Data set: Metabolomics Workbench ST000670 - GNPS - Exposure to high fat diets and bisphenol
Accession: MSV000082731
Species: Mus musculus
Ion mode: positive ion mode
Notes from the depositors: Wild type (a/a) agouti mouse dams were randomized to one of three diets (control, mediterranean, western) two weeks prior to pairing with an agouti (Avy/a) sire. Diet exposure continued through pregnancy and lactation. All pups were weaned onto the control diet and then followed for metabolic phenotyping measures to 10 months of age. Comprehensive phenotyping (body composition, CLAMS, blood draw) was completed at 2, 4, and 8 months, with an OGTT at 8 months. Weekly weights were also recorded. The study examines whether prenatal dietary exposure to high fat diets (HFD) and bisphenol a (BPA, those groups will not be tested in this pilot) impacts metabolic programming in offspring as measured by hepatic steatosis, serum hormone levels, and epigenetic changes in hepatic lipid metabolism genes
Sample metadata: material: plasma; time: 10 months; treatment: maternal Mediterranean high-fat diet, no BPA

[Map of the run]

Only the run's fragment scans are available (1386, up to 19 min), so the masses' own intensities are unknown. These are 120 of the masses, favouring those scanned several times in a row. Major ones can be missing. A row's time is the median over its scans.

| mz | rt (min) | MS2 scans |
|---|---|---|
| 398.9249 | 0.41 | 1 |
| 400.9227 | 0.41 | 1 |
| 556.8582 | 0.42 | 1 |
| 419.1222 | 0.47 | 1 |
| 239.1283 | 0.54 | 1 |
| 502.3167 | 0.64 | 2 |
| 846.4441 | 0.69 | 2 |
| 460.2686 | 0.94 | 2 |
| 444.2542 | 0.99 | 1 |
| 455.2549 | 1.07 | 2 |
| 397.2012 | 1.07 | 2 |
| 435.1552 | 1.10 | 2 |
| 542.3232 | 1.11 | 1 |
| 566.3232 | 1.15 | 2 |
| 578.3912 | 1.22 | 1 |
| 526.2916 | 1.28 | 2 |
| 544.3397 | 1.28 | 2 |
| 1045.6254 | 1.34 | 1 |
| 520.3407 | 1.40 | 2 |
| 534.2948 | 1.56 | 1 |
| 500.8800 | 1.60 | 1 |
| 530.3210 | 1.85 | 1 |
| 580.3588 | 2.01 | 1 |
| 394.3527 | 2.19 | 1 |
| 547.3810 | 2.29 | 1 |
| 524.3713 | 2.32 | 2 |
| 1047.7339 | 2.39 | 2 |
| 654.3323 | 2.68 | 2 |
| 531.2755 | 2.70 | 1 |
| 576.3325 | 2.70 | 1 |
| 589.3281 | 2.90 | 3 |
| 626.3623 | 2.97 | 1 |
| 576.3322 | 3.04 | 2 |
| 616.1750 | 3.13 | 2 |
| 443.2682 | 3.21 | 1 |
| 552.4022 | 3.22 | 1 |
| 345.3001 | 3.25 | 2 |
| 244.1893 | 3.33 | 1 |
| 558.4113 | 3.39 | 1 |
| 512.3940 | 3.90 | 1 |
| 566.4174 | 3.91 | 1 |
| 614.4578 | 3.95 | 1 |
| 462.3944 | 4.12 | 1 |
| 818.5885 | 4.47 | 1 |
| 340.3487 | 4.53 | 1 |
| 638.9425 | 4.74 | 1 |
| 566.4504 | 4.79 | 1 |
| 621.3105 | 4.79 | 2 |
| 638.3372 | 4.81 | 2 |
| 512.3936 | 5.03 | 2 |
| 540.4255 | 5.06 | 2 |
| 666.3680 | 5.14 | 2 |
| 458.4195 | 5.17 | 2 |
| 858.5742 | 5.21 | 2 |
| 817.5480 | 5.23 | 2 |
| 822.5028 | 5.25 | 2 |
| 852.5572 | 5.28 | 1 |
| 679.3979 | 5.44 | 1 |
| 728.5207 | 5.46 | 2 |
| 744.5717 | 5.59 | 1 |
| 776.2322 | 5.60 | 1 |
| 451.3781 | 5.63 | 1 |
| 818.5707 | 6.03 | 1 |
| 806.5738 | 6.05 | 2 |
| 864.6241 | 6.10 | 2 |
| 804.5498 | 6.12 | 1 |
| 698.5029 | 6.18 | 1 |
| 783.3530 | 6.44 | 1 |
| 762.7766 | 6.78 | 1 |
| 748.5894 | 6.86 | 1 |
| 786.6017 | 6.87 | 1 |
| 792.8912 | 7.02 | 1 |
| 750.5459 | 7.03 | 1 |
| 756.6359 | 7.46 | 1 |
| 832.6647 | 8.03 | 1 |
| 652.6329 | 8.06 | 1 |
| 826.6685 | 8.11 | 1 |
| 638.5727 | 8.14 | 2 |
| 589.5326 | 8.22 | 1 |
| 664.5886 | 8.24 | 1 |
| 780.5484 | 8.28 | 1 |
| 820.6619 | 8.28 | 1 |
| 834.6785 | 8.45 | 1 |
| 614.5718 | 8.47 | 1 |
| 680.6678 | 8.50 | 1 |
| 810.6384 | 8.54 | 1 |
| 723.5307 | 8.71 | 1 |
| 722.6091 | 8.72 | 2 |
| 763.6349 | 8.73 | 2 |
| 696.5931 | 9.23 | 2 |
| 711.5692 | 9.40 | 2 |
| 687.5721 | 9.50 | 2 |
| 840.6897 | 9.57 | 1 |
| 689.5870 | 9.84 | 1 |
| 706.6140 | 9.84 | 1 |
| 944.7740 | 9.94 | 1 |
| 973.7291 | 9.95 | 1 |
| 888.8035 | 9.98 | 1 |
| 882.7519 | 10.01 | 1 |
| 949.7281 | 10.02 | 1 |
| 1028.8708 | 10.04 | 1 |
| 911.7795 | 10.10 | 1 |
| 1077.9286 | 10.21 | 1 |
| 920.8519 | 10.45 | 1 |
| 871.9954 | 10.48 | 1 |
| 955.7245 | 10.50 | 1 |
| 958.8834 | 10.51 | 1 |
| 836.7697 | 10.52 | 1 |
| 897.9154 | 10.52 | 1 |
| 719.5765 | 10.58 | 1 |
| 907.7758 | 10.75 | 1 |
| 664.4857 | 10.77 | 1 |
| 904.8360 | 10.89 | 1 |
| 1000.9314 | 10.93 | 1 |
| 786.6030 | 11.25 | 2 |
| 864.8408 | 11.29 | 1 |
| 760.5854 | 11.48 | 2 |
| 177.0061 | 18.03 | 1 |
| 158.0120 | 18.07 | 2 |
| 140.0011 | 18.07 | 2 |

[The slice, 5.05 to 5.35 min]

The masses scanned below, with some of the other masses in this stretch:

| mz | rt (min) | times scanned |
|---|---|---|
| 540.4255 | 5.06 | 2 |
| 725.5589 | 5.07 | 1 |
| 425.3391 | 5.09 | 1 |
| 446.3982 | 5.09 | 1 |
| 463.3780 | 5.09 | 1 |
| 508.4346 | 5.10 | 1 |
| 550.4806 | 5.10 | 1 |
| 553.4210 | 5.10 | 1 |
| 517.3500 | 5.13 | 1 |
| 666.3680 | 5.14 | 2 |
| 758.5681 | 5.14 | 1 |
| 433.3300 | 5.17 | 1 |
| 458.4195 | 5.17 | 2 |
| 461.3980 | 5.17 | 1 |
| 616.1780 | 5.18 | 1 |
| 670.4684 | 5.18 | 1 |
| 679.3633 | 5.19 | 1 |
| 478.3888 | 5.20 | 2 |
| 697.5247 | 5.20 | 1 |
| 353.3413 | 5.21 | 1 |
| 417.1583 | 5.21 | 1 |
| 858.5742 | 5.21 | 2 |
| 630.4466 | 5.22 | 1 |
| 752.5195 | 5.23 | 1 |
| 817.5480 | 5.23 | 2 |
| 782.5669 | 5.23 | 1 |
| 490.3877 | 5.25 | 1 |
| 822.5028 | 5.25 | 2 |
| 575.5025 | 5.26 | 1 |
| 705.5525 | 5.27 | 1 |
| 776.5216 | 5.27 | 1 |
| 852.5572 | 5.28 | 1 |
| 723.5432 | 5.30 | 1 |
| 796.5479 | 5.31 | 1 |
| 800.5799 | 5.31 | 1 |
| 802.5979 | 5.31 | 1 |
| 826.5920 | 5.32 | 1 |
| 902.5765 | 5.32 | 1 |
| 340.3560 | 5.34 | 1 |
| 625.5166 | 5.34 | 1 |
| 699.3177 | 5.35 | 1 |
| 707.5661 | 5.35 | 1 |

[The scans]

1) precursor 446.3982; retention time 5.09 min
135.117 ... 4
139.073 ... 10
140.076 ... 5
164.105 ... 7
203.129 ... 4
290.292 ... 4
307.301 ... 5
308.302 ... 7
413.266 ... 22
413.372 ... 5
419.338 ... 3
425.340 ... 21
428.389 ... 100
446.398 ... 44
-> Tentative composition C29H52NO2+. A better scan would help confirm this.
Peak formulas, by exact mass:
- 307.301 C21H39O+
- 428.389 C29H50NO+
- 446.398 C29H52NO2+ precursor

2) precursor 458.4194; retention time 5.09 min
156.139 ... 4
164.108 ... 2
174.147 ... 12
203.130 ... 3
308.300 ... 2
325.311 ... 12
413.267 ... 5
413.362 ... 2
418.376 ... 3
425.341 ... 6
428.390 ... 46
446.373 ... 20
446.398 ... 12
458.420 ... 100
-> The ion is C27H56NO4+. Likely class: Fatty Acyls. A better scan would help confirm this.
Peak formulas, by exact mass:
- 156.139 C9H18NO+
- 164.108 C10H14NO+
- 325.311 C21H41O2+
- 413.362 C25H49O4+
- 458.420 C27H56NO4+ precursor

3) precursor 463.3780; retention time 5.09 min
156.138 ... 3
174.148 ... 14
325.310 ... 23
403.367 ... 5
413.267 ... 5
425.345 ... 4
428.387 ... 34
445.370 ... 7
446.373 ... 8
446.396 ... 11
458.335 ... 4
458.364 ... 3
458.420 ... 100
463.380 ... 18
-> The ion is C29H51O4+. A better scan would help confirm this. Much of the strong signal is not assigned to this ion.

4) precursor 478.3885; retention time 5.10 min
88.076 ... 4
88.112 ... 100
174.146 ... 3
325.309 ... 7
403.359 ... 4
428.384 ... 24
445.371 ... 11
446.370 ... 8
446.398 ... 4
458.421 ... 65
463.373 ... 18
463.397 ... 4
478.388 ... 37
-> Tentative composition C29H52NO4+. A better scan would help confirm this.

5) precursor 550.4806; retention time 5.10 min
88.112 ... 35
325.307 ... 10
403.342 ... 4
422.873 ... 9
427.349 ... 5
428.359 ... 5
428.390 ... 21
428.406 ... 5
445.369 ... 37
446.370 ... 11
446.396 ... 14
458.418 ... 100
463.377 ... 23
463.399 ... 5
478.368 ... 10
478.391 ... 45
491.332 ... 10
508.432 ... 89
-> Precursor loses C3H6 to 508.432. Fragments with one fitting formula: 88.112 C5H14N+.

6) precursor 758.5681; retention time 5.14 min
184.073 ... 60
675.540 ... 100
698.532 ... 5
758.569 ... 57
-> PC 34:2, C42H80NO8P, [M+H]+; phosphatidylcholine by its class-specific fragments. Only the total of carbons and double bonds is known.
Peak formulas, by exact mass:
- 184.073 C5H15NO4P+
- 758.569 C42H81NO8P+ precursor

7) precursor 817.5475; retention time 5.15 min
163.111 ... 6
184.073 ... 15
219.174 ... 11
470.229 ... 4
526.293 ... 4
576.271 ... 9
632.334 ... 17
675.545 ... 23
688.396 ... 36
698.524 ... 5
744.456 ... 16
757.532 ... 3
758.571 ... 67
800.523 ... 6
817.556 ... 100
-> Tentative composition C48H73N4O7+. A better scan would help confirm this.
Peak formulas, by exact mass:
- 163.111 C11H15O+
- 219.174 C15H23O+
- 470.229 C25H32N3O6+
- 576.271 C32H38N3O7+
- 632.334 C36H46N3O7+
- 688.396 C40H54N3O7+
- 698.524 C45H68N3O3+
- 744.456 C44H62N3O7+
- 757.532 C46H69N4O5+
- 800.523 C48H70N3O7+
- 817.556 C48H73N4O7+ precursor

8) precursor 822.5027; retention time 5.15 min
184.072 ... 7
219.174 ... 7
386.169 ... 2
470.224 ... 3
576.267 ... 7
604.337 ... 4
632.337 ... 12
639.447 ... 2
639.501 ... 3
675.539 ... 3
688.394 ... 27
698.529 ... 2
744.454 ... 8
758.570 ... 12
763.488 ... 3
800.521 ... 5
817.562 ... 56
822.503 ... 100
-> Tentative composition C48H69N3NaO7+. Another ion of the same compound would help confirm this.
Peak formulas, by exact mass:
- 470.224 C23H33N3NaO6+
- 744.454 C42H63N3NaO7+
- 822.503 C48H69N3NaO7+ precursor

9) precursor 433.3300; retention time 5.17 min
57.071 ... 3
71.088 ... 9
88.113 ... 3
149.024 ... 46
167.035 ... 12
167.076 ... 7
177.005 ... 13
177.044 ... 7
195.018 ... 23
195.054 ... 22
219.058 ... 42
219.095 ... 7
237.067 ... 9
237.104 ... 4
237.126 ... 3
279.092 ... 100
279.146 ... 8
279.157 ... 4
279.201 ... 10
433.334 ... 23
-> Tentative composition C27H45O4+. A better scan would help confirm this. Much of the strong signal is not assigned to this ion.

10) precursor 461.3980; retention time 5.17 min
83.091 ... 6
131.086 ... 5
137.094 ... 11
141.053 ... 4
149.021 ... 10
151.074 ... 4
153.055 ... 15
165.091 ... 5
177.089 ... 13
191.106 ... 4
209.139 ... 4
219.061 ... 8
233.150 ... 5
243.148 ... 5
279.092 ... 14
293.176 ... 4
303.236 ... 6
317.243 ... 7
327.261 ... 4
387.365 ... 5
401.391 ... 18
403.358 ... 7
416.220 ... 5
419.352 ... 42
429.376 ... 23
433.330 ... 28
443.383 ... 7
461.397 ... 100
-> Tentative composition C30H53O3+. A better scan would help confirm this.

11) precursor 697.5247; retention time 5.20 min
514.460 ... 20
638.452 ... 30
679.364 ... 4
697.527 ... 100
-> Ion C37H75N2NaO6P+, likely [M+Na]+ of C37H75N2O6P; structure open.
Peak formulas, by exact mass:
- 638.452 C34H66NNaO6P+
- 697.527 C37H75N2NaO6P+ precursor

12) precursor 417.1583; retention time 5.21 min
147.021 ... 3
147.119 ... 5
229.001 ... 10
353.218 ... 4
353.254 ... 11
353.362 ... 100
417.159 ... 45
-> Tentative composition C19H31O6P2+. A better scan would help confirm this. Much of the strong signal is not assigned to this ion.

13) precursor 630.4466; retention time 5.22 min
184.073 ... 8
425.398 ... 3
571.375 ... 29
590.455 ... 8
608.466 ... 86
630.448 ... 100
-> Tentative composition C32H66NNaO7P+.

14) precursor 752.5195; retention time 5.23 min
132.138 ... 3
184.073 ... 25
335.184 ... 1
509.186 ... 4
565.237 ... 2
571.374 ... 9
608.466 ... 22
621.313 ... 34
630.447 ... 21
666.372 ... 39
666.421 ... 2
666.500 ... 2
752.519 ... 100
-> Fragments are those of a phosphatidylcholine. Mass fits PC 34:5, C42H74NO8P, as [M+H]+. Only the total of carbons and double bonds is known.
Peak formulas, by exact mass:
- 132.138 C7H18NO+
- 184.073 C5H15NO4P+
- 571.374 C31H56O7P+
- 752.519 C42H75NO8P+ precursor

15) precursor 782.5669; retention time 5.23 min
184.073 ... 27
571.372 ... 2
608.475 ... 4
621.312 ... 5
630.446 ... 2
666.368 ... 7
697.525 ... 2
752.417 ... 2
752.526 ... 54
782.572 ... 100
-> Ion C44H81NO8P+, likely [M+H]+ of C44H80NO8P; structure open.
Peak formulas, by exact mass:
- 184.073 C5H15NO4P+
- 630.446 C34H65NO7P+
- 752.526 C42H75NO8P+
- 782.572 C44H81NO8P+ precursor

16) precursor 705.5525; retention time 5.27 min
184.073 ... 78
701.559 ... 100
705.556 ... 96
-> Tentative composition C38H78N2O7P+.

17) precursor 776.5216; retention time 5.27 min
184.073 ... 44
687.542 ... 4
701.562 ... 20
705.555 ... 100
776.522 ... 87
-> Tentative composition C44H75NO8P+.

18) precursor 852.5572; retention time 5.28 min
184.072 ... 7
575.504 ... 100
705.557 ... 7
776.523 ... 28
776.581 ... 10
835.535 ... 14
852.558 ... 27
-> Level 3: PI 34:2 | C43H79O13P | [M+NH4]+.
Peak formulas, by exact mass:
- 575.504 C37H67O4+
- 705.557 C39H77O10+
- 835.535 C43H80O13P+
- 852.558 C43H83NO13P+ precursor

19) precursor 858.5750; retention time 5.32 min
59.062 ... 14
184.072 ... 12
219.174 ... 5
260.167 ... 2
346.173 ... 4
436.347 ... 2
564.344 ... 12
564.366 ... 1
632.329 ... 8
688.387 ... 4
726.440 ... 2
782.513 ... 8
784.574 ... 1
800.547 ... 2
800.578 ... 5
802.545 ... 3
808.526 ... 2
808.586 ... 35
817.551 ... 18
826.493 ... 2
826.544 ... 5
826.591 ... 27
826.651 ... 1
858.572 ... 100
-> Precursor loses CH4O to 826.544. Fragments with one fitting formula: 59.062 C2H7N2+.

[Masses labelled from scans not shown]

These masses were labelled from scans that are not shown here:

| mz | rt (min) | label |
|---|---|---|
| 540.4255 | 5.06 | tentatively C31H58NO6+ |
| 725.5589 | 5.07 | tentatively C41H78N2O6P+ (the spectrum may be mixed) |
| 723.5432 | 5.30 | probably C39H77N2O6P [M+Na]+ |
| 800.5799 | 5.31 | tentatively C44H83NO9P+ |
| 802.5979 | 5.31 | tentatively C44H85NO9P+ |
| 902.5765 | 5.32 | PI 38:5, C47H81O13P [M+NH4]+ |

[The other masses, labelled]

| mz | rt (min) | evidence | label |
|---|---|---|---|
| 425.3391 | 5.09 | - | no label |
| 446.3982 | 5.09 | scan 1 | tentatively C29H52NO2+ |
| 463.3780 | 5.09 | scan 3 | probably C29H51O4+ (the spectrum may be mixed) |
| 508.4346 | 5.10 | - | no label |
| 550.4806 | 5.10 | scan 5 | no label |
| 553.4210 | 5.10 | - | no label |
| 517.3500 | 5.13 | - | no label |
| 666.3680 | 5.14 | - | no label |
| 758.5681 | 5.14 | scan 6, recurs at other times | PC 34:2, C42H80NO8P [M+H]+ (perhaps background, or a peak's tail) |
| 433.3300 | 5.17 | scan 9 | tentatively C27H45O4+ (the spectrum may be mixed) |
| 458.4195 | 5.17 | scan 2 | probably C27H56NO4+ |
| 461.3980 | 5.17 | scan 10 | tentatively C30H53O3+ |
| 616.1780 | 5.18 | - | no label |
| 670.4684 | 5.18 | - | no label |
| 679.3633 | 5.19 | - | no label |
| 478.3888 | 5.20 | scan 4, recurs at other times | tentatively C29H52NO4+ (perhaps background, or a peak's tail) |
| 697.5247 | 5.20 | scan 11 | probably C37H75N2O6P [M+Na]+ |
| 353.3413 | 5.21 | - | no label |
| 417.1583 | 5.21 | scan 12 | tentatively C19H31O6P2+ (the spectrum may be mixed) |
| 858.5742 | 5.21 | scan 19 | no label |
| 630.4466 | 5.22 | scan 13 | tentatively C32H66NNaO7P+ |
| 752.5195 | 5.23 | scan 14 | PC 34:5, C42H74NO8P [M+H]+ |
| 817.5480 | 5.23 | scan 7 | tentatively C48H73N4O7+ |
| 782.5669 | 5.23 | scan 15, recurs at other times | probably C44H80NO8P [M+H]+ (perhaps background, or a peak's tail) |
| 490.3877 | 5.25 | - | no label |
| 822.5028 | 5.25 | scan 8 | tentatively C48H69N3NaO7+ |
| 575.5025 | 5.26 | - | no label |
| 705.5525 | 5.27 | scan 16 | tentatively C38H78N2O7P+ |
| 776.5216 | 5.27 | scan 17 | tentatively C44H75NO8P+ |
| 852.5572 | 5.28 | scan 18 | PI 34:2, C43H79O13P [M+NH4]+ |
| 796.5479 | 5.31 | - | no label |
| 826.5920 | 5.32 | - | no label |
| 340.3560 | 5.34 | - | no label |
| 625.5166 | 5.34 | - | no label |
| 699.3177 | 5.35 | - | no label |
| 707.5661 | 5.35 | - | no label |